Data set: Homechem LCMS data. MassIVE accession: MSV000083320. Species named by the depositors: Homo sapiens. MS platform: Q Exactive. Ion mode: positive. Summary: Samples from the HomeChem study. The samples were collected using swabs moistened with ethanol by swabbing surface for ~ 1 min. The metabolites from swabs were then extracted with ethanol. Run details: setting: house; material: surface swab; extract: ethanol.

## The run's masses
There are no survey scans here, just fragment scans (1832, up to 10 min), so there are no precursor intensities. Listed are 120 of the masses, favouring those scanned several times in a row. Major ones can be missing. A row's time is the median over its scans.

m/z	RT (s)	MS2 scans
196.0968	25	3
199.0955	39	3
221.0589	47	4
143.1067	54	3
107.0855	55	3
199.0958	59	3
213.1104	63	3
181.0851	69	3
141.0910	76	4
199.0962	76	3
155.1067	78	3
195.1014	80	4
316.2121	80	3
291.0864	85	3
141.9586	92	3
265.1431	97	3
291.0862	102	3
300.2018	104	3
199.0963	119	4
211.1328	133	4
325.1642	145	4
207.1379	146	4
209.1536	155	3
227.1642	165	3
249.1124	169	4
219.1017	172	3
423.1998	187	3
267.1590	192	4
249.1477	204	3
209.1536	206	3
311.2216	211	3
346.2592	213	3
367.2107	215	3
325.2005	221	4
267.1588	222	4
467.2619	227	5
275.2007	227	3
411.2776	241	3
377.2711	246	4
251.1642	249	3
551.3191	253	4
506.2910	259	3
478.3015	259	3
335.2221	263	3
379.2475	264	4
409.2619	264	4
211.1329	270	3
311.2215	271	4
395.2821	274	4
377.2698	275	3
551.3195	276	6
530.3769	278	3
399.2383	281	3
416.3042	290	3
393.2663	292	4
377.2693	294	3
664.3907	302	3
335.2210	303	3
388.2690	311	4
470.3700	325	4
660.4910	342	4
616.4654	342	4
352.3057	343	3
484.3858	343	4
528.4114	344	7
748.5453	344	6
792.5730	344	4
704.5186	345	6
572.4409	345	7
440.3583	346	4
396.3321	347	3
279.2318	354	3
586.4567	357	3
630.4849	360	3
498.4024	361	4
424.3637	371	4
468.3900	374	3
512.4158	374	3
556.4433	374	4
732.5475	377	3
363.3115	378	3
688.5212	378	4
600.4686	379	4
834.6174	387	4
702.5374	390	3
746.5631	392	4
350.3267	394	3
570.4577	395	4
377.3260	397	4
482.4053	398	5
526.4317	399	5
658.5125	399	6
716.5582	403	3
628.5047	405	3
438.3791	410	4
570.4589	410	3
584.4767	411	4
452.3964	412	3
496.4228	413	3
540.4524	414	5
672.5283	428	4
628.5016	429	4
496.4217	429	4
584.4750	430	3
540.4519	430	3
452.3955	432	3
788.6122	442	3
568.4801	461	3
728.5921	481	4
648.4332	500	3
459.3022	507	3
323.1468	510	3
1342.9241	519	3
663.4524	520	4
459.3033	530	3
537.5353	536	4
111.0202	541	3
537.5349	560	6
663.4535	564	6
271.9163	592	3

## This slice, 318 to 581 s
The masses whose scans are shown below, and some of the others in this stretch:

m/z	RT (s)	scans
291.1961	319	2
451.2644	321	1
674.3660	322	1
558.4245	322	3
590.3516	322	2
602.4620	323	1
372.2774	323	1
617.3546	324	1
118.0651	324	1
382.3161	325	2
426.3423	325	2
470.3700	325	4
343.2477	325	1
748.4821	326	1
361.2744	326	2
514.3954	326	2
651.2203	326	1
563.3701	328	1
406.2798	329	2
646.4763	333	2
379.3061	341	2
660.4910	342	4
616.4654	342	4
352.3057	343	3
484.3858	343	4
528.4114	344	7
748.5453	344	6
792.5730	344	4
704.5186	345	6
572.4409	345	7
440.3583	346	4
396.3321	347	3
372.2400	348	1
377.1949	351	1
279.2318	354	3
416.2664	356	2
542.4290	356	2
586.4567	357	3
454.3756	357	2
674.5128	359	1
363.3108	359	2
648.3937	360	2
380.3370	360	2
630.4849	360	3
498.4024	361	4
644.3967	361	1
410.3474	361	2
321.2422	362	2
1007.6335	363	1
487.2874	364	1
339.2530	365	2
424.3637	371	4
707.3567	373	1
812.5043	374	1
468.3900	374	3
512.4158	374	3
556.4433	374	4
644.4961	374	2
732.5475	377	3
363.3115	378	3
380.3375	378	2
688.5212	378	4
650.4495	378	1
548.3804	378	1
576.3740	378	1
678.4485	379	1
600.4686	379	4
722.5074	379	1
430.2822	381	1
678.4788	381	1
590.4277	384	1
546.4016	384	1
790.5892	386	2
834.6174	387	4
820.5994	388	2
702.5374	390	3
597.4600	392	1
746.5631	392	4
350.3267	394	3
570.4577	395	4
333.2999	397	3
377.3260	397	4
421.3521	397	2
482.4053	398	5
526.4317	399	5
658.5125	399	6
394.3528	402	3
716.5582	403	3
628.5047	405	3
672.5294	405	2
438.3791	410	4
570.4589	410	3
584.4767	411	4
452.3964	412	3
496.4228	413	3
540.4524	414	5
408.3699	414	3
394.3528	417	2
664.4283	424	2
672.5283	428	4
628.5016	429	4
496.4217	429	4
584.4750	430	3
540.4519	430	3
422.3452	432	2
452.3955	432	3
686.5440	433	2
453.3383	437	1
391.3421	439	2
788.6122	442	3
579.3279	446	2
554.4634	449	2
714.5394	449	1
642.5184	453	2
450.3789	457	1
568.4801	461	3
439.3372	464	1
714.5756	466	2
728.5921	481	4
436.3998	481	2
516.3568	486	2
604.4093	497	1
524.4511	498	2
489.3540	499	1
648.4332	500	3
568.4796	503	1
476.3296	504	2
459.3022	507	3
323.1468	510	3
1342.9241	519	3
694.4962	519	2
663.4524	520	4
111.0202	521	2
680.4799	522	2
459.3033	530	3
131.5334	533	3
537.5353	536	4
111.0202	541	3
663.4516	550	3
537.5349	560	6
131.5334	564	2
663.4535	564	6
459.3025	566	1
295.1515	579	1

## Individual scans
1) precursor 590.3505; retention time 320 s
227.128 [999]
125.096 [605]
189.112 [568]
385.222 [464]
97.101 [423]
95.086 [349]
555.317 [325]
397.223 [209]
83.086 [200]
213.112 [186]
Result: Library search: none. Formula: undetermined. Fragments with one fitting formula: 125.096 C8H13O+, 97.101 C7H13+, 95.086 C7H11+, 83.086 C6H11+.

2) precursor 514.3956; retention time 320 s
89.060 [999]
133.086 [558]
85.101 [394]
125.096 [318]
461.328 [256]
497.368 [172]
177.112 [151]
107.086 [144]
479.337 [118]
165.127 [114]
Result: [M+NH4]+ of C25H52O9; best candidate, uncertain: CCCCCCCCCOCCOCCOCCOCCOCCOCCOCCOCCO. This scan alone may not settle the call. Estimated probability 0.51.
Ranked candidates for C25H52O9 [M+NH4]+:
  CCCCCCCCCOCCOCCOCCOCCOCCOCCOCCOCCO: 0.51
  other: 0.49
Peaks:
  497.368 C25H53O9+ (loss of NH3)
  177.112 C8H17O4+
  165.127 C11H17O+
  133.086 C6H13O3+
  125.096 C8H13O+
  107.086 C8H11+
  89.060 C4H9O2+
  85.101 C6H13+

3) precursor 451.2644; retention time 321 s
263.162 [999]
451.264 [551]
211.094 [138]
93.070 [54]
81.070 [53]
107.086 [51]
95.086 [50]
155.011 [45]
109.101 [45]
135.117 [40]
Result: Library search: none. Formula: undetermined. Fragments with one fitting formula: 107.086 C8H11+, 95.086 C7H11+, 93.070 C7H9+, 81.070 C6H9+.

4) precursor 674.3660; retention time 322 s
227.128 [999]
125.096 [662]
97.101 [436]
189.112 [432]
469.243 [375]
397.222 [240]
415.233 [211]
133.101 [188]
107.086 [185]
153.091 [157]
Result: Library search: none. Ranked ion formulas (unconfirmed): C33H57NO11P+, score 0.47. Fragments with one fitting formula: 133.101 C10H13+, 125.096 C8H13O+, 107.086 C8H11+, 97.101 C7H13+.

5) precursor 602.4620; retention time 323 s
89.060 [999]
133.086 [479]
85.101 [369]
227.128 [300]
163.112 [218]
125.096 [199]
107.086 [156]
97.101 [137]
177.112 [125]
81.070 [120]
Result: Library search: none. Ranked ion formulas (unconfirmed): C33H64NO8+, score 0.73. Assuming C33H64NO8+: assigned ions: 227.128 C12H19O4+, 163.112 C11H15O+, 125.096 C8H13O+, 107.086 C8H11+, 97.101 C7H13+, 85.101 C6H13+, 81.070 C6H9+.

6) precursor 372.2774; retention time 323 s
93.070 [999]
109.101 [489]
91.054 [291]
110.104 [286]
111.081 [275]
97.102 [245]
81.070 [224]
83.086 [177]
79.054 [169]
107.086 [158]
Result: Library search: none. Formula: undetermined. Fragments with one fitting formula: 111.081 C7H11O+, 109.101 C8H13+, 107.086 C8H11+, 97.102 C7H13+, 93.070 C7H9+, 91.054 C7H7+, 83.086 C6H11+, 81.070 C6H9+, 79.054 C6H7+.

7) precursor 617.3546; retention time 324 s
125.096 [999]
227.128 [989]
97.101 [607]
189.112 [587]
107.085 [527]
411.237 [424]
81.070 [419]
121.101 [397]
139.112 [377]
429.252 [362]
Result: Best ion formula, uncertain: C31H53O12+. Another ion of the same compound would help confirm this. Estimated probability 0.68.
Peaks:
  411.237 C22H35O7+
  227.128 C12H19O4+
  189.112 C9H17O4+
  139.112 C9H15O+
  125.096 C8H13O+
  121.101 C9H13+
  107.085 C8H11+
  97.101 C7H13+
  81.070 C6H9+

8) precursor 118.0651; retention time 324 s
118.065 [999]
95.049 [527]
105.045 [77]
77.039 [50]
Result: Best ion formula, uncertain: C8H8N+.

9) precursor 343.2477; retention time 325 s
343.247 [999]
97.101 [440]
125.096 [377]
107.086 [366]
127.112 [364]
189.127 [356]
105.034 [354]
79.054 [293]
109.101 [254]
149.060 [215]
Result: Best ion formula, uncertain: C19H35O5+.
Peaks:
  343.247 C19H35O5+ precursor
  149.060 C9H9O2+
  127.112 C8H15O+
  125.096 C8H13O+
  109.101 C8H13+
  107.086 C8H11+
  105.034 C7H5O+
  97.101 C7H13+
  79.054 C6H7+

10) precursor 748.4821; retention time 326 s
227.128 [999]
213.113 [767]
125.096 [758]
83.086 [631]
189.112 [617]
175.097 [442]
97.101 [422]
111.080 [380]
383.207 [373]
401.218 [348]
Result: C38H70NO13+; most likely C38H66O13 as [M+NH4]+. No structure assigned. Estimated probability 0.77.
Peaks:
  401.218 C20H33O8+
  383.207 C20H31O7+
  227.128 C12H19O4+
  213.113 C11H17O4+
  189.112 C9H17O4+
  175.097 C8H15O4+
  125.096 C8H13O+
  111.080 C7H11O+
  97.101 C7H13+
  83.086 C6H11+

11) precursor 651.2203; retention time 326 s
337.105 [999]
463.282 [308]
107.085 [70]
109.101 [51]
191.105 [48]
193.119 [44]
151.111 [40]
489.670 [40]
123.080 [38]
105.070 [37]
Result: Best ion formula, uncertain: C36H36NaO10+. Estimated probability 0.72.
Peaks:
  337.105 C18H18NaO5+
  193.119 C10H18NaO2+
  191.105 C10H16NaO2+
  109.101 C8H13+
  107.085 C8H11+

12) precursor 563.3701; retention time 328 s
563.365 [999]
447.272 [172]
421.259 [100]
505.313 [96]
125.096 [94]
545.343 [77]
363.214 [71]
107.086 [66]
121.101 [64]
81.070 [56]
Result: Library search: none. Formula: undetermined. Fragments with one fitting formula: 125.096 C8H13O+, 121.101 C9H13+, 107.086 C8H11+, 81.070 C6H9+.

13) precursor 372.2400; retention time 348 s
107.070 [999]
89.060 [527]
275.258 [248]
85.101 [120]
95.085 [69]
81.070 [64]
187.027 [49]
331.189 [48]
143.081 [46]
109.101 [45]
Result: [M+NH4]+ of C16H34O6S; probably 2-(2-dodecoxyethoxy)ethyl hydrogen sulfate, CCCCCCCCCCCCOCCOCCOS(=O)(=O)O or a near isomer. Estimated probability 0.71. Class: Organic sulfuric acids and derivatives.
Peaks:
  275.258 C16H35O3+ (loss of H3NO3S)
  187.027 C4H11O6S+
  109.101 C8H13+
  107.070 C4H11O3+
  95.085 C7H11+
  89.060 C4H9O2+
  85.101 C6H13+
  81.070 C6H9+

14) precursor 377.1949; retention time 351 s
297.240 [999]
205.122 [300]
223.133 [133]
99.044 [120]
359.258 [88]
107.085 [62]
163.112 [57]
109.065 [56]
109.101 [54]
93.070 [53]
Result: Appears at about the same time as scan 13, and together they fit one molecule, C16H34O6S, as [M+NH4]+ there and [M+Na]+ here. Going by this scan only: Best ion formula, uncertain: C19H30NaO6+. Another ion of the same compound would help confirm this. Much of the strong signal is not assigned to this ion.

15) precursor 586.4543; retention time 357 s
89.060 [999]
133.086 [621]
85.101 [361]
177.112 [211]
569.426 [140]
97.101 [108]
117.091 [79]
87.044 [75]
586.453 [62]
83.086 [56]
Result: Tentatively CCCCCCCCCCCOCCOCCOCCOCCOCCOCCOCCOCCOCCO or a related isomer (C29H60O10, [M+NH4]+). Estimated probability 0.69.
Peaks:
  586.453 C29H64NO10+ precursor
  569.426 C29H61O10+ (loss of NH3)
  177.112 C8H17O4+
  133.086 C6H13O3+
  117.091 C6H13O2+
  97.101 C7H13+
  89.060 C4H9O2+
  87.044 C4H7O2+
  85.101 C6H13+
  83.086 C6H11+

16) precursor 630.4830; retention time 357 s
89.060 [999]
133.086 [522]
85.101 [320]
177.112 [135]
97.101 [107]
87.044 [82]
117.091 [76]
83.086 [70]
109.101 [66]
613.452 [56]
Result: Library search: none. Formula: undetermined. Fragments with one fitting formula: 133.086 C6H13O3+, 117.091 C6H13O2+, 109.101 C8H13+, 97.101 C7H13+, 89.060 C4H9O2+, 87.044 C4H7O2+, 85.101 C6H13+, 83.086 C6H11+.

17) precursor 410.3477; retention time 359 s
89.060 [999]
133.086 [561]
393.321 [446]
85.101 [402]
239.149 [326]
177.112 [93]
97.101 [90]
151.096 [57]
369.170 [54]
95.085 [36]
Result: Tentatively 2-[2-[2-[2-(2-undecoxyethoxy)ethoxy]ethoxy]ethoxy]ethanol, CCCCCCCCCCCOCCOCCOCCOCCOCCO or a related isomer (C21H44O6, [M+NH4]+). Estimated probability 0.65.
Peaks:
  393.321 C21H45O6+ (loss of NH3)
  239.149 C10H23O6+
  151.096 C6H15O4+
  97.101 C7H13+
  85.101 C6H13+

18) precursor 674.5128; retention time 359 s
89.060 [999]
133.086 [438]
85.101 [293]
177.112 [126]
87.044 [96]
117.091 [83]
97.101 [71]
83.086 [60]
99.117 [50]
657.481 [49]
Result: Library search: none. Formula: undetermined. Fragments with one fitting formula: 133.086 C6H13O3+, 117.091 C6H13O2+, 99.117 C7H15+, 97.101 C7H13+, 89.060 C4H9O2+, 87.044 C4H7O2+, 85.101 C6H13+, 83.086 C6H11+.

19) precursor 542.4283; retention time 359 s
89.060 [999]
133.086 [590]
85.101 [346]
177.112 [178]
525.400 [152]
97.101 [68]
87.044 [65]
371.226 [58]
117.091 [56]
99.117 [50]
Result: Tentatively CCCCCCCCCCCOCCOCCOCCOCCOCCOCCOCCOCCO or a related isomer (C27H56O9, [M+NH4]+). Estimated probability 0.52. Class: Organooxygen compounds.
Peaks:
  525.400 C27H57O9+ (loss of NH3)
  371.226 C16H35O9+
  177.112 C8H17O4+
  133.086 C6H13O3+
  117.091 C6H13O2+
  99.117 C7H15+
  97.101 C7H13+
  89.060 C4H9O2+
  87.044 C4H7O2+
  85.101 C6H13+

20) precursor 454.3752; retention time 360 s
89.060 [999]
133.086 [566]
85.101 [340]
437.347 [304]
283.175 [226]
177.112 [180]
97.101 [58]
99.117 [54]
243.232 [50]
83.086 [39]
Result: Tentatively CCCCCCCCCCCOCCOCCOCCOCCOCCOCCO or a related isomer (C23H48O7, [M+NH4]+). Estimated probability 0.66.
Peaks:
  437.347 C23H49O7+ (loss of NH3)
  283.175 C12H27O7+
  243.232 C15H31O2+
  177.112 C8H17O4+
  133.086 C6H13O3+
  99.117 C7H15+
  97.101 C7H13+
  89.060 C4H9O2+
  85.101 C6H13+

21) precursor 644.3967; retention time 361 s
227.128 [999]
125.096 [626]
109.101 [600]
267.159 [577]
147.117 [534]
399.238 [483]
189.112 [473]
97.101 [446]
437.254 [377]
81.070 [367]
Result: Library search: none. Formula: undetermined. Fragments with one fitting formula: 147.117 C11H15+, 125.096 C8H13O+, 109.101 C8H13+, 97.101 C7H13+, 81.070 C6H9+.

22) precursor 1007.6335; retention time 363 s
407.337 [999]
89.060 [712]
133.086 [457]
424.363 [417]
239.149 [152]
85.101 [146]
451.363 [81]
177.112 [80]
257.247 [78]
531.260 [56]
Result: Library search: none. Formula: undetermined. Fragments with one fitting formula: 133.086 C6H13O3+, 89.060 C4H9O2+, 85.101 C6H13+.

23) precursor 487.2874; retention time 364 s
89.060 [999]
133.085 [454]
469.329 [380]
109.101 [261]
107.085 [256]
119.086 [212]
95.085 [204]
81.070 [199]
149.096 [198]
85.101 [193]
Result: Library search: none. Formula: undetermined. Fragments with one fitting formula: 149.096 C10H13O+, 119.086 C9H11+, 109.101 C8H13+, 107.085 C8H11+, 95.085 C7H11+, 89.060 C4H9O2+, 85.101 C6H13+, 81.070 C6H9+.

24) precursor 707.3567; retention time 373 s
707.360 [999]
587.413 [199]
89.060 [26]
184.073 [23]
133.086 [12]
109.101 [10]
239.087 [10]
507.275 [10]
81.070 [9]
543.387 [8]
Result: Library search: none. Formula: undetermined. Fragments with one fitting formula: 133.086 C6H13O3+, 109.101 C8H13+, 89.060 C4H9O2+.

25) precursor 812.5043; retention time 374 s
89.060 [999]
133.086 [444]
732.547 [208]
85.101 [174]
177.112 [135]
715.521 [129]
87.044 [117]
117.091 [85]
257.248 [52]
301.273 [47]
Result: Tentatively CCCCCCCCCCCCOCCOCCOCCOCCOCCOCCOCCOCCOCCOCCOCCOCCOS(=O)(=O)O or a related isomer (C36H74O16S, [M+NH4]+). Estimated probability 0.55.
Peaks:
  715.521 C36H75O13+ (loss of H3NO3S)
  301.273 C18H37O3+
  257.248 C16H33O2+
  177.112 C8H17O4+
  133.086 C6H13O3+
  117.091 C6H13O2+
  89.060 C4H9O2+
  87.044 C4H7O2+
  85.101 C6H13+

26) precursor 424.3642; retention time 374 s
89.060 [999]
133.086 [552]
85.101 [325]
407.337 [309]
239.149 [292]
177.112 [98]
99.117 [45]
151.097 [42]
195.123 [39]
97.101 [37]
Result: [M+NH4]+ of C22H46O6; probably Laureth-5, CCCCCCCCCCCCOCCOCCOCCOCCOCCO or a near isomer. Estimated probability 0.82.
Peaks:
  407.337 C22H47O6+ (loss of NH3)
  239.149 C10H23O6+
  151.097 C6H15O4+
  99.117 C7H15+
  85.101 C6H13+

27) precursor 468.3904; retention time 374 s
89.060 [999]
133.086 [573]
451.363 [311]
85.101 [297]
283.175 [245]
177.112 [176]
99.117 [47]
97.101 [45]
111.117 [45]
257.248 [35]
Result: C24H54NO7+; most likely C24H50O7 as [M+NH4]+. No structure assigned. Estimated probability 0.82.
Ranked candidates for C24H50O7 [M+NH4]+:
  Hexaethylene glycol monododecyl ether, CCCCCCCCCCCCOCCOCCOCCOCCOCCOCCO: 0.38
  CCCCCCCCCCC(C)OCCOCCOCCOCCOCCOCCO (in silico): 0.05
  other: 0.57
Peaks:
  451.363 C24H51O7+ (loss of NH3)
  283.175 C12H27O7+
  111.117 C8H15+
  99.117 C7H15+
  97.101 C7H13+
  85.101 C6H13+

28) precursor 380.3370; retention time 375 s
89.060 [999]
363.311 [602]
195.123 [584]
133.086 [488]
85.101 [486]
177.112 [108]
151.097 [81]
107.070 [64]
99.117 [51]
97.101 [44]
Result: [M+NH4]+ of C20H42O5; probably 3,6,9,12-Tetraoxatetracosan-1-ol, CCCCCCCCCCCCOCCOCCOCCOCCO or a near isomer. Estimated probability 0.83. Class: Organooxygen compounds.
Peaks:
  363.311 C20H43O5+ (loss of NH3)
  195.123 C8H19O5+
  151.097 C6H15O4+
  107.070 C4H11O3+
  99.117 C7H15+
  97.101 C7H13+
  85.101 C6H13+

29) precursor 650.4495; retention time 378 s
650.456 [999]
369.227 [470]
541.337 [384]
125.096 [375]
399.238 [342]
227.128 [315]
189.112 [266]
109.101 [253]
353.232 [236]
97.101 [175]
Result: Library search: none. Formula: undetermined. Fragments with one fitting formula: 125.096 C8H13O+, 109.101 C8H13+, 97.101 C7H13+.

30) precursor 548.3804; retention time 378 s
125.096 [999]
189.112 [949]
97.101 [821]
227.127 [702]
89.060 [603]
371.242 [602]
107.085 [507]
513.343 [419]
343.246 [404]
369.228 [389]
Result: Best ion formula, uncertain: C28H54NO9+.
Peaks:
  513.343 C28H49O8+ (loss of H2O + NH3)
  371.242 C20H35O6+
  227.127 C12H19O4+
  189.112 C9H17O4+
  125.096 C8H13O+
  107.085 C8H11+
  97.101 C7H13+
  89.060 C4H9O2+

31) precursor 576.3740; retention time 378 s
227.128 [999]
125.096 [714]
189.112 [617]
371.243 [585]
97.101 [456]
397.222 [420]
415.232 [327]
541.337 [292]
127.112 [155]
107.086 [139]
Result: Best ion formula, uncertain: C29H54NO10+.
Peaks:
  541.337 C29H49O9+ (loss of H2O + NH3)
  415.232 C21H35O8+
  371.243 C20H35O6+
  227.128 C12H19O4+
  189.112 C9H17O4+
  127.112 C8H15O+
  125.096 C8H13O+
  107.086 C8H11+
  97.101 C7H13+

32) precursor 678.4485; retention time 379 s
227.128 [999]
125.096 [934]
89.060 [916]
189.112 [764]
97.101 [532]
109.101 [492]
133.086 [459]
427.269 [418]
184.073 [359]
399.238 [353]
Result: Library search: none. Formula: undetermined. Fragments with one fitting formula: 133.086 C6H13O3+, 125.096 C8H13O+, 109.101 C8H13+, 97.101 C7H13+, 89.060 C4H9O2+.

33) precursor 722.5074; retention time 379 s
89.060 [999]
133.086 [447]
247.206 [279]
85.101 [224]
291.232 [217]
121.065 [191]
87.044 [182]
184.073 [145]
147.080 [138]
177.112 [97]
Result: Tentatively CCCCCCCCCc1ccc(OCCOCCOCCOCCOCCOCCOCCOCCOCCOCCOCCO)cc1 or a related isomer (C37H68O12, [M+NH4]+). Estimated probability 0.52.
Ranked candidates for C37H68O12 [M+NH4]+:
  CCCCCCCCCc1ccc(OCCOCCOCCOCCOCCOCCOCCOCCOCCOCCOCCO)cc1: 0.34
  CCCCCCC(C)(C)c1ccc(OCCOCCOCCOCCOCCOCCOCCOCCOCCOCCOCCO)cc1: 0.09
  CCC(C)CCC(CC)c1ccc(OCCOCCOCCOCCOCCOCCOCCOCCOCCOCCOCCO)cc1: 0.04
  other: 0.53
Peaks:
  291.232 C19H31O2+
  247.206 C17H27O+
  177.112 C8H17O4+
  147.080 C10H11O+
  133.086 C6H13O3+
  121.065 C8H9O+
  89.060 C4H9O2+
  87.044 C4H7O2+
  85.101 C6H13+

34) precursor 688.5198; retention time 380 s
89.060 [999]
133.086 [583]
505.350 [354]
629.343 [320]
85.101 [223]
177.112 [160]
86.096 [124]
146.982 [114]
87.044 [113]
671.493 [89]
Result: C34H74NO12+; most likely C34H70O12 as [M+NH4]+. No structure assigned. This scan alone may not settle the call. Estimated probability 0.88.
Peaks:
  671.493 C34H71O12+ (loss of NH3)
  177.112 C8H17O4+
  133.086 C6H13O3+
  89.060 C4H9O2+
  87.044 C4H7O2+
  85.101 C6H13+

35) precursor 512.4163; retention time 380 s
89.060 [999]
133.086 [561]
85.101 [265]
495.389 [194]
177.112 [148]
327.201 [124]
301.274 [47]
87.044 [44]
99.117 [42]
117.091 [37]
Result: [M+NH4]+ of C26H54O8; probably Dodecylheptaglycol, CCCCCCCCCCCCOCCOCCOCCOCCOCCOCCOCCO or a near isomer. Estimated probability 0.70.
Peaks:
  495.389 C26H55O8+ (loss of NH3)
  327.201 C14H31O8+
  177.112 C8H17O4+
  133.086 C6H13O3+
  99.117 C7H15+
  89.060 C4H9O2+
  87.044 C4H7O2+
  85.101 C6H13+

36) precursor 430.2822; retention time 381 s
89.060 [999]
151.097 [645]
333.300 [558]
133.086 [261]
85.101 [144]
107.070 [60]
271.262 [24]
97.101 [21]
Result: [M+NH4]+ of C19H40O7S; probably 2-[2-(2-tridecoxyethoxy)ethoxy]ethyl hydrogen sulfate, CCCCCCCCCCCCCOCCOCCOCCOS(=O)(=O)O or a near isomer. Estimated probability 0.73. Class: Organic sulfuric acids and derivatives.
Peaks:
  333.300 C19H41O4+ (loss of H3NO3S)
  151.097 C6H15O4+
  133.086 C6H13O3+
  107.070 C4H11O3+
  89.060 C4H9O2+
  85.101 C6H13+

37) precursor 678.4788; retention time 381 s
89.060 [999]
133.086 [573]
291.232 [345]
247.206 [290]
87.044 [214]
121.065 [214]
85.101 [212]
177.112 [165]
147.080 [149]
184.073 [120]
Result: Tentatively CCCCCCCCCc1ccc(OCCOCCOCCOCCOCCOCCOCCOCCOCCOCCO)cc1 or a related isomer (C35H64O11, [M+NH4]+). Estimated probability 0.52. Class: Phenol ethers.
Ranked candidates for C35H64O11 [M+NH4]+:
  CCCCCCCCCc1ccc(OCCOCCOCCOCCOCCOCCOCCOCCOCCOCCO)cc1: 0.18
  CCCCCCC(C)(C)c1ccc(OCCOCCOCCOCCOCCOCCOCCOCCOCCOCCO)cc1: 0.14
  CC(C)CC(C)CC(C)c1ccc(OCCOCCOCCOCCOCCOCCOCCOCCOCCOCCO)cc1: 0.06
  other: 0.62
Peaks:
  291.232 C19H31O2+
  247.206 C17H27O+
  177.112 C8H17O4+
  147.080 C10H11O+
  133.086 C6H13O3+
  121.065 C8H9O+
  89.060 C4H9O2+
  87.044 C4H7O2+
  85.101 C6H13+

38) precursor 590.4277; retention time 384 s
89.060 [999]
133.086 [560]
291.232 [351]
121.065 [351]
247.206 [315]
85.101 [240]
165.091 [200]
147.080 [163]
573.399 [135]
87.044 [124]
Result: Tentatively CCCCCCCCCc1ccc(OCCOCCOCCOCCOCCOCCOCCOCCO)cc1 or a related isomer (C31H56O9, [M+NH4]+). Estimated probability 0.52. Class: Phenol ethers.
Ranked candidates for C31H56O9 [M+NH4]+:
  CCCCCCCCCc1ccc(OCCOCCOCCOCCOCCOCCOCCOCCO)cc1: 0.30
  CCCCCCC(C)(C)c1ccc(OCCOCCOCCOCCOCCOCCOCCOCCO)cc1: 0.20
  other: 0.50
Peaks:
  573.399 C31H57O9+ (loss of NH3)
  291.232 C19H31O2+
  247.206 C17H27O+
  165.091 C10H13O2+
  147.080 C10H11O+
  121.065 C8H9O+
  87.044 C4H7O2+
  85.101 C6H13+

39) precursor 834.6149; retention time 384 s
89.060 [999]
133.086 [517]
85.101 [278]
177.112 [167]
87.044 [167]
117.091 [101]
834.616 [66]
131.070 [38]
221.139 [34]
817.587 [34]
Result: Tentatively CCCCCCCCCCCCCOCCOCCOCCOCCOCCOCCOCCOCCOCCOCCOCCOCCOCCOCCO or a related isomer (C41H84O15, [M+NH4]+). Estimated probability 0.51.
Ranked candidates for C41H84O15 [M+NH4]+:
  CCCCCCCCCCCCCOCCOCCOCCOCCOCCOCCOCCOCCOCCOCCOCCOCCOCCOCCO: 0.37
  CC(C)CCCCCCCCCCOCCOCCOCCOCCOCCOCCOCCOCCOCCOCCOCCOCCOCCOCCO: 0.05
  other: 0.58
Peaks:
  834.616 C41H88NO15+ precursor
  177.112 C8H17O4+
  133.086 C6H13O3+
  117.091 C6H13O2+
  89.060 C4H9O2+
  87.044 C4H7O2+
  85.101 C6H13+

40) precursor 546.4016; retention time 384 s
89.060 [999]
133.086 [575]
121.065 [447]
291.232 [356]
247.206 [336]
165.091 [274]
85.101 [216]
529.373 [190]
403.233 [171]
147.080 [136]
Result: Tentatively CCCCCCCCCc1ccc(OCCOCCOCCOCCOCCOCCOCCO)cc1 or a related isomer (C29H52O8, [M+NH4]+). Estimated probability 0.52. Class: Benzene and substituted derivatives.
Ranked candidates for C29H52O8 [M+NH4]+:
  CCCCCCCCCc1ccc(OCCOCCOCCOCCOCCOCCOCCO)cc1: 0.22
  CCCCCCC(C)(C)c1ccc(OCCOCCOCCOCCOCCOCCOCCO)cc1: 0.18
  other: 0.60
Peaks:
  529.373 C29H53O8+ (loss of NH3)
  403.233 C20H35O8+
  291.232 C19H31O2+
  247.206 C17H27O+
  165.091 C10H13O2+
  147.080 C10H11O+
  121.065 C8H9O+
  85.101 C6H13+

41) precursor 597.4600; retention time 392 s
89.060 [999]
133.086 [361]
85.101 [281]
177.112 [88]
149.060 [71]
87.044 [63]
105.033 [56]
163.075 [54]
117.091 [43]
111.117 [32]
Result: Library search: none. Formula: undetermined. Fragments with one fitting formula: 133.086 C6H13O3+, 89.060 C4H9O2+, 87.044 C4H7O2+, 85.101 C6H13+.

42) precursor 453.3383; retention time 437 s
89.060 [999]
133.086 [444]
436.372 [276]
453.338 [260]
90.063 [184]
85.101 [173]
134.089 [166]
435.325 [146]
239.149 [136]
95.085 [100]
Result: Best ion formula, uncertain: C30H45O3+. Estimated probability 0.79.
Peaks:
  453.338 C30H45O3+ precursor
  435.325 C30H43O2+ (loss of H2O)
  95.085 C7H11+
  85.101 C6H13+

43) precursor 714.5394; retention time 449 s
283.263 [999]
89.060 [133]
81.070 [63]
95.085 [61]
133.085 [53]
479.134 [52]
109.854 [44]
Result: Tentatively CCCCCCCCCCCCCCCC(=O)OCCOCCOCCOCCOCCOCCOCCOCCOCCOCCO or a related isomer (C36H72O12, [M+NH4]+). Estimated probability 0.50.
Peaks:
  283.263 C18H35O2+
  133.085 C6H13O3+
  95.085 C7H11+
  89.060 C4H9O2+
  81.070 C6H9+

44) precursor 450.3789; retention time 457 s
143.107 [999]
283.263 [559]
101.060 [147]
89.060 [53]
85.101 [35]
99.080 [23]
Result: C24H52NO6+; most likely C24H48O6 as [M+NH4]+. No structure assigned. This scan alone may not settle the call. Estimated probability 0.92.
Ranked candidates for C24H48O6 [M+NH4]+:
  2-[2-[2-(2-hydroxyethoxy)ethoxy]ethoxy]ethyl hexadecanoate, CCCCCCCCCCCCCCCC(=O)OCCOCCOCCOCCO: 0.47
  other: 0.53
Peaks:
  143.107 C8H15O2+
  101.060 C5H9O2+

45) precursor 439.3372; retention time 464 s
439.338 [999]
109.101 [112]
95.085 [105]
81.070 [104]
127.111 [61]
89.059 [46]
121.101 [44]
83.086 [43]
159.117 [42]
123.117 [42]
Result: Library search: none. Ranked ion formulas (unconfirmed): C21H47N2O7+, score 0.15. Fragments with one fitting formula: 159.117 C12H15+, 123.117 C9H15+, 121.101 C9H13+, 109.101 C8H13+, 95.085 C7H11+, 89.059 C4H9O2+, 83.086 C6H11+, 81.070 C6H9+.

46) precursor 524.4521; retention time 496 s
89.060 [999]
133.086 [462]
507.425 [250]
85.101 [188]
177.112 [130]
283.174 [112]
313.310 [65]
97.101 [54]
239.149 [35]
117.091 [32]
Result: Tentatively CCCCCCCCCCCCCCCCOCCOCCOCCOCCOCCOCCO or a related isomer (C28H58O7, [M+NH4]+). Estimated probability 0.57.
Peaks:
  507.425 C28H59O7+ (loss of NH3)
  283.174 C12H27O7+
  97.101 C7H13+
  85.101 C6H13+

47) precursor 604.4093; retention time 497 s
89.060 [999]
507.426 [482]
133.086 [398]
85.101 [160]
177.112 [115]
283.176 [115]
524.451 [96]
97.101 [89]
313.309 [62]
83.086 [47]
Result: Tentatively CCCCCCCCCCCCCCCCOCCOCCOCCOCCOCCOCCOS(=O)(=O)O or a related isomer (C28H58O10S, [M+NH4]+). Estimated probability 0.70. Class: Organic sulfuric acids and derivatives.
Peaks:
  507.426 C28H59O7+ (loss of H3NO3S)
  313.309 C20H41O2+
  283.176 C12H27O7+
  177.112 C8H17O4+
  133.086 C6H13O3+
  97.101 C7H13+
  89.060 C4H9O2+
  85.101 C6H13+
  83.086 C6H11+

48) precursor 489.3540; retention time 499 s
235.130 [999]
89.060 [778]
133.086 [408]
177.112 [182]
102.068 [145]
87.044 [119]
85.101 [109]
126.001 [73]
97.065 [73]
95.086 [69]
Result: C28H50NaO5+; most likely C28H50O5 as [M+Na]+. No structure assigned. Another ion of the same compound would help confirm this. Estimated probability 0.87.
Peaks:
  235.130 C12H20NaO3+
  97.065 C6H9O+
  95.086 C7H11+
  87.044 C4H7O2+
  85.101 C6H13+

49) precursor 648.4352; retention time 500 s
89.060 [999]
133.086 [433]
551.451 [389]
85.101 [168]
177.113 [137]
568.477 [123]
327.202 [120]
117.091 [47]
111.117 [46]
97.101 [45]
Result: C30H66NO11S+; most likely C30H62O11S as [M+NH4]+. No structure assigned. Estimated probability 0.78.
Ranked candidates for C30H62O11S [M+NH4]+:
  CCCCCCCCCCCCCCCCOCCOCCOCCOCCOCCOCCOCCOS(=O)(=O)O: 0.50
  other: 0.50
Peaks:
  551.451 C30H63O8+ (loss of H3NO3S)
  327.202 C14H31O8+
  177.113 C8H17O4+
  133.086 C6H13O3+
  117.091 C6H13O2+
  111.117 C8H15+
  97.101 C7H13+
  89.060 C4H9O2+
  85.101 C6H13+

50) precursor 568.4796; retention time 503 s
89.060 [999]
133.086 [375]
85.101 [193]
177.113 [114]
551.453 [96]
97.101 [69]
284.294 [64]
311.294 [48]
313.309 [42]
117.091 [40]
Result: Tentatively CCCCCCCCCCCCCCCCOCCOCCOCCOCCOCCOCCOCCO or a related isomer (C30H62O8, [M+NH4]+). Estimated probability 0.69. Class: Organooxygen compounds.
Peaks:
  551.453 C30H63O8+ (loss of NH3)
  311.294 C20H39O2+
  284.294 C18H38NO+
  97.101 C7H13+
  85.101 C6H13+

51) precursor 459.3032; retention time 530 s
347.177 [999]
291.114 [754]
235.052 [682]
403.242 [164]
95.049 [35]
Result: C28H44O3P+; most likely C28H43O3P as [M+H]+. No structure assigned. Estimated probability 0.90.
Ranked candidates for C28H43O3P [M+H]+:
  bis(2,4-ditert-butylphenyl) hydrogen phosphite, CC(C)(C)c1ccc(OP(O)Oc2ccc(C(C)(C)C)cc2C(C)(C)C)c(C(C)(C)C)c1: 0.49
  bis(3,5-ditert-butylphenyl) hydrogen phosphite, CC(C)(C)c1cc(OP(O)Oc2cc(C(C)(C)C)cc(C(C)(C)C)c2)cc(C(C)(C)C)c1: 0.03
  bis(3,4-ditert-butylphenyl) hydrogen phosphite, CC(C)(C)c1ccc(OP(O)Oc2ccc(C(C)(C)C)c(C(C)(C)C)c2)cc1C(C)(C)C: 0.03
  other: 0.45
Peaks:
  347.177 C20H28O3P+
  291.114 C16H20O3P+
  235.052 C12H12O3P+

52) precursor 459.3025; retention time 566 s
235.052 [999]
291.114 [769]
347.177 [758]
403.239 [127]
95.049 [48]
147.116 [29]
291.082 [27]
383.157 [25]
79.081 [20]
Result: C28H44O3P+; most likely C28H43O3P as [M+H]+. No structure assigned. Estimated probability 0.90.
Ranked candidates for C28H43O3P [M+H]+:
  bis(2,4-ditert-butylphenyl) hydrogen phosphite, CC(C)(C)c1ccc(OP(O)Oc2ccc(C(C)(C)C)cc2C(C)(C)C)c(C(C)(C)C)c1: 0.49
  bis(3,5-ditert-butylphenyl) hydrogen phosphite, CC(C)(C)c1cc(OP(O)Oc2cc(C(C)(C)C)cc(C(C)(C)C)c2)cc(C(C)(C)C)c1: 0.03
  bis(3,4-ditert-butylphenyl) hydrogen phosphite, CC(C)(C)c1ccc(OP(O)Oc2ccc(C(C)(C)C)c(C(C)(C)C)c2)cc1C(C)(C)C: 0.03
  other: 0.45
Peaks:
  403.239 C24H36O3P+ (loss of C4H8)
  347.177 C20H28O3P+
  291.114 C16H20O3P+
  235.052 C12H12O3P+

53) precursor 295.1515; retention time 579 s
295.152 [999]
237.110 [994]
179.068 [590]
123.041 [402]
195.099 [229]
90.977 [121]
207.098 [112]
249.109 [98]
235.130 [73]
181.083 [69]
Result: C14H24NaO5+; most likely C14H24O5 as [M+Na]+. No structure assigned. Estimated probability 0.81.
Ranked candidates for C14H24O5 [M+Na]+:
  CC(CC1COC(C)(C)O1)C1OC(C)(C)OC1C=O: 0.10
  CC=CC1OC(C)(C)OC1C(O)C1COC(C)(C)O1: 0.05
  other: 0.85
Peaks:
  295.152 C14H24NaO5+ precursor
  249.109 C12H18NaO4+ (loss of C2H6O)
  237.110 C11H18NaO4+ (loss of C3H6O)
  235.130 C12H20NaO3+ (loss of C2H4O2)
  195.099 C9H16NaO3+
  181.083 C8H14NaO3+
  179.068 C8H12NaO3+
  123.041 C5H8NaO2+

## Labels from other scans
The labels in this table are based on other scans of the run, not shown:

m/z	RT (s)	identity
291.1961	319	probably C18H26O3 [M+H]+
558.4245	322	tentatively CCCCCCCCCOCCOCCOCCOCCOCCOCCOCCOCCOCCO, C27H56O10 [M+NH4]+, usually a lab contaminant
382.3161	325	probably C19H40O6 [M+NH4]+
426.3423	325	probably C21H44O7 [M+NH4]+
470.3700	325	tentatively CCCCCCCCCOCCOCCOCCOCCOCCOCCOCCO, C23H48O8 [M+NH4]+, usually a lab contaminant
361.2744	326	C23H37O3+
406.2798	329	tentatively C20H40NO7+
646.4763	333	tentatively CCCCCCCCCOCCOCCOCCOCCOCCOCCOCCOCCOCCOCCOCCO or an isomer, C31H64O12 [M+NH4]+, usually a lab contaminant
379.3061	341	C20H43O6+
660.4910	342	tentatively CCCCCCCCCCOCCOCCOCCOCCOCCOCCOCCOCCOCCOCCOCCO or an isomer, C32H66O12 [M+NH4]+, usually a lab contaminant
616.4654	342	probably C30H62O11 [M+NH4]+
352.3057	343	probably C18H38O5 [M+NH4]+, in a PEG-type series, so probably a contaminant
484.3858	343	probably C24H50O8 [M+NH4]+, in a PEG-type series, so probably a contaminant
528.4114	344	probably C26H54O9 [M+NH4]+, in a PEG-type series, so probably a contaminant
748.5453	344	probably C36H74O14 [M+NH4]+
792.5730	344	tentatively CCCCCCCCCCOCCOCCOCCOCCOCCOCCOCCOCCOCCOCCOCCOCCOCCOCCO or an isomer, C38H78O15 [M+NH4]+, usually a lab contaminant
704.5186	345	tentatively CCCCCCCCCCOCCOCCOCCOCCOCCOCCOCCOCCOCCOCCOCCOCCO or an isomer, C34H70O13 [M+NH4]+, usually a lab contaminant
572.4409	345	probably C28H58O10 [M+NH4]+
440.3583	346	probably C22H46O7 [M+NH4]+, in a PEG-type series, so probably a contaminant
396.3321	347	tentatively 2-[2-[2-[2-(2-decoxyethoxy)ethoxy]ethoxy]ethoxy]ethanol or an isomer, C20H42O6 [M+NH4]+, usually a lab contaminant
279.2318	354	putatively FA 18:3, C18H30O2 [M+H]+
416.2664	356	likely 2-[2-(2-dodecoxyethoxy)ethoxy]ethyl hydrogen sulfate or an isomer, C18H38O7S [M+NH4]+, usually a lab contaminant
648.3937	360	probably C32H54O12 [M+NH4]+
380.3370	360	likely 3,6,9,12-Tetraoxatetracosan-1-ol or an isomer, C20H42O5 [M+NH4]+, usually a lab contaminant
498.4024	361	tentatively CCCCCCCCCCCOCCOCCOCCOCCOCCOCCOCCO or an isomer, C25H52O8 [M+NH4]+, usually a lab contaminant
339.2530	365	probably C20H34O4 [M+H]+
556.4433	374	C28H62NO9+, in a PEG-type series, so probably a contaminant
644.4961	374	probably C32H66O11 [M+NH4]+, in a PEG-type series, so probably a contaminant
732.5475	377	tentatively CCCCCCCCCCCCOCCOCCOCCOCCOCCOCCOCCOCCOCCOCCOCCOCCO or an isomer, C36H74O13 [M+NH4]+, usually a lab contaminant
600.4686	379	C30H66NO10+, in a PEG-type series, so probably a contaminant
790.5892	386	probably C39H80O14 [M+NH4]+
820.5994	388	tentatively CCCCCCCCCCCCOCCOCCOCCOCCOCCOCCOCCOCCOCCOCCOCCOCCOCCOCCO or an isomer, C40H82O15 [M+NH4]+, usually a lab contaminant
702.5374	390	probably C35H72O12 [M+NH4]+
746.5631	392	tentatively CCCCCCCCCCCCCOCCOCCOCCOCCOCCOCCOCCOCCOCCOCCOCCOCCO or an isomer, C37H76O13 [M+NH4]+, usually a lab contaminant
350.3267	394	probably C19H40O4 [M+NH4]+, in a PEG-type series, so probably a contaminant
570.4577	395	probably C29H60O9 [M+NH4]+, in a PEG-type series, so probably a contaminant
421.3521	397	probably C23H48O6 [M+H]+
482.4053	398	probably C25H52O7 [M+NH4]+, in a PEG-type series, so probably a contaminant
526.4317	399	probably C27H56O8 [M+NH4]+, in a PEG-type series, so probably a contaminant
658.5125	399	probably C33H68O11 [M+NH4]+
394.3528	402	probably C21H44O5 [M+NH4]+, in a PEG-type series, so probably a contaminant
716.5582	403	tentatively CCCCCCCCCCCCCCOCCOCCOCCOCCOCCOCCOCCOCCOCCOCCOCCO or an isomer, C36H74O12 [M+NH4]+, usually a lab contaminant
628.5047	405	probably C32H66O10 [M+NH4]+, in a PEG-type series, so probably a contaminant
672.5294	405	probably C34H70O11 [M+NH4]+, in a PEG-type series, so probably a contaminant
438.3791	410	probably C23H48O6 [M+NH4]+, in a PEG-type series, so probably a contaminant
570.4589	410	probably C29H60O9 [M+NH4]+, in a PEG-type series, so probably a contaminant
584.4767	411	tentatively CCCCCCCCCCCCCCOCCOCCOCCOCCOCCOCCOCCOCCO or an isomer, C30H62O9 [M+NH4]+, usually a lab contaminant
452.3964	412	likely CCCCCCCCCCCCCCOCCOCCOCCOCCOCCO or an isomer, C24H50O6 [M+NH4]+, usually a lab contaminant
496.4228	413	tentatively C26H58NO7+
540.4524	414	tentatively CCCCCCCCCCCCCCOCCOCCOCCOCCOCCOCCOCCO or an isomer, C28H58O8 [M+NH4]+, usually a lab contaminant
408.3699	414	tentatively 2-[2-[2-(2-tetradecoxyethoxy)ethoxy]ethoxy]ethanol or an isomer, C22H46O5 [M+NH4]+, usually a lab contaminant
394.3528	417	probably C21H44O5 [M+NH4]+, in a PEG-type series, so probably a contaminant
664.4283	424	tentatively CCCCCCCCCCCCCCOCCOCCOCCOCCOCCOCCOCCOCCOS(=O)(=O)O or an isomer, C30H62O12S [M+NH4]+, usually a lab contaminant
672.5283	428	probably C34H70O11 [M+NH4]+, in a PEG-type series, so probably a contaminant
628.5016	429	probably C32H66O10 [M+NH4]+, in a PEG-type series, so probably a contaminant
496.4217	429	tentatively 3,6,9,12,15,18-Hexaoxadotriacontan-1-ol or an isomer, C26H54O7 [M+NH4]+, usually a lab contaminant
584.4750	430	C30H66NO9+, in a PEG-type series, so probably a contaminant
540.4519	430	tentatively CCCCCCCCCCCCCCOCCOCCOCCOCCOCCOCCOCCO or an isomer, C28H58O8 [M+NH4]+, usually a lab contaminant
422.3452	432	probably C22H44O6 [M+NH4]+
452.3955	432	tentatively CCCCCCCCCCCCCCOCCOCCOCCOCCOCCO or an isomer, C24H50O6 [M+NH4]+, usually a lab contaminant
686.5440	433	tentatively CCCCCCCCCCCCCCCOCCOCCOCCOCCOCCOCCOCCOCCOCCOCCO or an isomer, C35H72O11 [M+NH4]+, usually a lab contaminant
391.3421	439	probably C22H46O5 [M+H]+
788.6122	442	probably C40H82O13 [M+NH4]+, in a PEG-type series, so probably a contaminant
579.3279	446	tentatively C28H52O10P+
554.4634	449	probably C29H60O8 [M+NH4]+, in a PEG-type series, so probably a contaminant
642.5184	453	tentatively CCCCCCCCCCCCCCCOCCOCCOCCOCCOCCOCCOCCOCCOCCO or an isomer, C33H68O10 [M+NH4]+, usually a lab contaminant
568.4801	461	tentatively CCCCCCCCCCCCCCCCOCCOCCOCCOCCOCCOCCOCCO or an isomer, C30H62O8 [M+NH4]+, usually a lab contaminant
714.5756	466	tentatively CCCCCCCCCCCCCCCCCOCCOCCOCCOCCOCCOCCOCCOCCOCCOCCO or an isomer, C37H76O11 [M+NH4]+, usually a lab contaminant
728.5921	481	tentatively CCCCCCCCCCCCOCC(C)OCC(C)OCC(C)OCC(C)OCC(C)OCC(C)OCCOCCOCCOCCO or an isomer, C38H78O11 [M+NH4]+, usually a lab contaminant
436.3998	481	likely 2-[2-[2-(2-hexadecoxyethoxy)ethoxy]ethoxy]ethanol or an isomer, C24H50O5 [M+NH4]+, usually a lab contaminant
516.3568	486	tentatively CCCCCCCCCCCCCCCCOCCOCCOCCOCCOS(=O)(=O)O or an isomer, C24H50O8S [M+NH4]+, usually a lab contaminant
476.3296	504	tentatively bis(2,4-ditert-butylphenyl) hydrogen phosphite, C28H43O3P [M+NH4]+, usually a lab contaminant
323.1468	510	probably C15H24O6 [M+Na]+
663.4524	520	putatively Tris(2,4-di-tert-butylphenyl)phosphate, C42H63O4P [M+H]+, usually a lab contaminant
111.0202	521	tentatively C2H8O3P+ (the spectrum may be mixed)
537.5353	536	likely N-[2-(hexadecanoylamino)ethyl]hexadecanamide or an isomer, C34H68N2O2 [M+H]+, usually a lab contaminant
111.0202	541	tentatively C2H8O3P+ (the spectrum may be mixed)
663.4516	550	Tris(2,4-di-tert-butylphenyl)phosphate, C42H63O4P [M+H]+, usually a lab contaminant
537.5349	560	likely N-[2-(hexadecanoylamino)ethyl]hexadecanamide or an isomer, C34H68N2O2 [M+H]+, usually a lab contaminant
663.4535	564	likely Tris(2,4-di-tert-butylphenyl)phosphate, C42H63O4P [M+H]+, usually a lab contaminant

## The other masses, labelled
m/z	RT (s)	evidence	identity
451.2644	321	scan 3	unassigned
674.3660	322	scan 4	unassigned
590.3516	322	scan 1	unassigned
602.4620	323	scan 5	unassigned
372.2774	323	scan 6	unassigned
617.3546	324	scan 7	tentatively C31H53O12+
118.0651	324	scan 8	tentatively C8H8N+
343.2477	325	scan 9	tentatively C19H35O5+
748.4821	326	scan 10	probably C38H66O13 [M+NH4]+
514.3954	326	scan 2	tentatively CCCCCCCCCOCCOCCOCCOCCOCCOCCOCCOCCO, C25H52O9 [M+NH4]+, usually a lab contaminant
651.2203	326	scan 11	tentatively C36H36NaO10+
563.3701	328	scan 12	unassigned
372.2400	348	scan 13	likely 2-(2-dodecoxyethoxy)ethyl hydrogen sulfate or an isomer, C16H34O6S [M+NH4]+, usually a lab contaminant
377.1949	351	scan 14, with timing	tentatively C19H30NaO6+ (the spectrum may be mixed), though it may just be [M+Na]+ of the molecule that gives 372.2400 (likely 2-(2-dodecoxyethoxy)ethyl hydrogen sulfate or an isomer), usually a lab contaminant
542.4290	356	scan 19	tentatively CCCCCCCCCCCOCCOCCOCCOCCOCCOCCOCCOCCO or an isomer, C27H56O9 [M+NH4]+, usually a lab contaminant
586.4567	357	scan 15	tentatively CCCCCCCCCCCOCCOCCOCCOCCOCCOCCOCCOCCOCCO or an isomer, C29H60O10 [M+NH4]+, usually a lab contaminant
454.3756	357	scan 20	tentatively CCCCCCCCCCCOCCOCCOCCOCCOCCOCCO or an isomer, C23H48O7 [M+NH4]+, usually a lab contaminant
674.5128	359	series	likely an ethoxylated polymer, one of a series 44.026 Da apart in neutral mass
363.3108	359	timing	probably [M+H]+ of the molecule that gives 380.3370 (likely 3,6,9,12-Tetraoxatetracosan-1-ol or an isomer), usually a lab contaminant
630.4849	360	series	likely an ethoxylated polymer, one of a series 44.026 Da apart in neutral mass
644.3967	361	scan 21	unassigned
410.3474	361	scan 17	tentatively 2-[2-[2-[2-(2-undecoxyethoxy)ethoxy]ethoxy]ethoxy]ethanol or an isomer, C21H44O6 [M+NH4]+, usually a lab contaminant
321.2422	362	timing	probably [M+H-H2O]+ of the molecule that gives 339.2530 (C20H34O4)
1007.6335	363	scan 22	unassigned
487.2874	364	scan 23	unassigned
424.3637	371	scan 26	likely Laureth-5 or an isomer, C22H46O6 [M+NH4]+, usually a lab contaminant
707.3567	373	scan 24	unassigned
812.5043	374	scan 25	tentatively CCCCCCCCCCCCOCCOCCOCCOCCOCCOCCOCCOCCOCCOCCOCCOCCOS(=O)(=O)O or an isomer, C36H74O16S [M+NH4]+, usually a lab contaminant
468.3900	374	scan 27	probably C24H50O7 [M+NH4]+, in a PEG-type series, so probably a contaminant
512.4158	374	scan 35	likely Dodecylheptaglycol or an isomer, C26H54O8 [M+NH4]+, usually a lab contaminant
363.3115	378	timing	probably [M+H]+ of the molecule that gives 380.3375 (likely 3,6,9,12-Tetraoxatetracosan-1-ol or an isomer), usually a lab contaminant
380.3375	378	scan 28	likely 3,6,9,12-Tetraoxatetracosan-1-ol or an isomer, C20H42O5 [M+NH4]+, usually a lab contaminant
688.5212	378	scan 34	probably C34H70O12 [M+NH4]+, in a PEG-type series, so probably a contaminant
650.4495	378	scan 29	unassigned
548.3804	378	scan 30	tentatively C28H54NO9+
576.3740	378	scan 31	tentatively C29H54NO10+
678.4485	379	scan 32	unassigned
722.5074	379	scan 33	tentatively CCCCCCCCCc1ccc(OCCOCCOCCOCCOCCOCCOCCOCCOCCOCCOCCO)cc1 or an isomer, C37H68O12 [M+NH4]+, usually a lab contaminant
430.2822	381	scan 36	likely 2-[2-(2-tridecoxyethoxy)ethoxy]ethyl hydrogen sulfate or an isomer, C19H40O7S [M+NH4]+, usually a lab contaminant
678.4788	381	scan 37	tentatively CCCCCCCCCc1ccc(OCCOCCOCCOCCOCCOCCOCCOCCOCCOCCO)cc1 or an isomer, C35H64O11 [M+NH4]+, usually a lab contaminant
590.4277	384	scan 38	tentatively CCCCCCCCCc1ccc(OCCOCCOCCOCCOCCOCCOCCOCCO)cc1 or an isomer, C31H56O9 [M+NH4]+, usually a lab contaminant
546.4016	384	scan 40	tentatively CCCCCCCCCc1ccc(OCCOCCOCCOCCOCCOCCOCCO)cc1 or an isomer, C29H52O8 [M+NH4]+, usually a lab contaminant
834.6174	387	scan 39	tentatively CCCCCCCCCCCCCOCCOCCOCCOCCOCCOCCOCCOCCOCCOCCOCCOCCOCCOCCO or an isomer, C41H84O15 [M+NH4]+, usually a lab contaminant
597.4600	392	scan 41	unassigned
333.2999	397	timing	probably [M+H]+ of the molecule that gives 350.3267 (C19H40O4), in a PEG-type series, so probably a contaminant
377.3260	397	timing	probably [M+H]+ of the molecule that gives 394.3528 (C21H44O5), in a PEG-type series, so probably a contaminant
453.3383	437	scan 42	tentatively C30H45O3+
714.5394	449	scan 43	tentatively CCCCCCCCCCCCCCCC(=O)OCCOCCOCCOCCOCCOCCOCCOCCOCCOCCO or an isomer, C36H72O12 [M+NH4]+, usually a lab contaminant
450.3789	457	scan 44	probably C24H48O6 [M+NH4]+
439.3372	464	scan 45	unassigned
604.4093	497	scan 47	tentatively CCCCCCCCCCCCCCCCOCCOCCOCCOCCOCCOCCOS(=O)(=O)O or an isomer, C28H58O10S [M+NH4]+, usually a lab contaminant
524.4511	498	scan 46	tentatively CCCCCCCCCCCCCCCCOCCOCCOCCOCCOCCOCCO or an isomer, C28H58O7 [M+NH4]+, usually a lab contaminant
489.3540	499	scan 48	probably C28H50O5 [M+Na]+
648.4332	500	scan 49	probably C30H62O11S [M+NH4]+, in a PEG-type series, so probably a contaminant
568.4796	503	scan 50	tentatively CCCCCCCCCCCCCCCCOCCOCCOCCOCCOCCOCCOCCO or an isomer, C30H62O8 [M+NH4]+, usually a lab contaminant
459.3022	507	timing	probably [M+H]+ of the molecule that gives 476.3296 (C28H43O3P), usually a lab contaminant
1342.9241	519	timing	probably [2M+NH4]+ of the molecule that gives 663.4524 (putatively Tris(2,4-di-tert-butylphenyl)phosphate), usually a lab contaminant
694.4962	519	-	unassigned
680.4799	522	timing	probably [M+NH4]+ of the molecule that gives 663.4524 (putatively Tris(2,4-di-tert-butylphenyl)phosphate), usually a lab contaminant
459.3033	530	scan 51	probably C28H43O3P [M+H]+
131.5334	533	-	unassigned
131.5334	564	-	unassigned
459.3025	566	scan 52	probably C28H43O3P [M+H]+
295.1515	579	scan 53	probably C14H24O5 [M+Na]+

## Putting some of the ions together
- At 360 s, 2 masses probably come from one molecule, likely 3,6,9,12-Tetraoxatetracosan-1-ol or an isomer (C20H42O5), usually a lab contaminant: 380.3370 [M+NH4]+ and 363.3108 [M+H]+.
- At 365 s, 2 masses probably come from one molecule, C20H34O4: 339.2530 [M+H]+ and 321.2422 [M+H-H2O]+.
- At 378 s, 2 masses probably come from one molecule, likely 3,6,9,12-Tetraoxatetracosan-1-ol or an isomer (C20H42O5), usually a lab contaminant: 380.3375 [M+NH4]+ and 363.3115 [M+H]+.
- At 394 s, 2 masses probably come from one molecule, C19H40O4, in a PEG-type series, so probably a contaminant: 350.3267 [M+NH4]+ and 333.2999 [M+H]+.
- At 402 s, 2 masses probably come from one molecule, C21H44O5, in a PEG-type series, so probably a contaminant: 394.3528 [M+NH4]+ and 377.3260 [M+H]+.
- At 504 s, 2 masses probably come from one molecule, tentatively bis(2,4-ditert-butylphenyl) hydrogen phosphite (C28H43O3P), usually a lab contaminant: 476.3296 [M+NH4]+ and 459.3022 [M+H]+.
- At 520 s, 3 masses probably come from one molecule, putatively Tris(2,4-di-tert-butylphenyl)phosphate (C42H63O4P), usually a lab contaminant: 663.4524 [M+H]+, 680.4799 [M+NH4]+ and 1342.9241 [2M+NH4]+.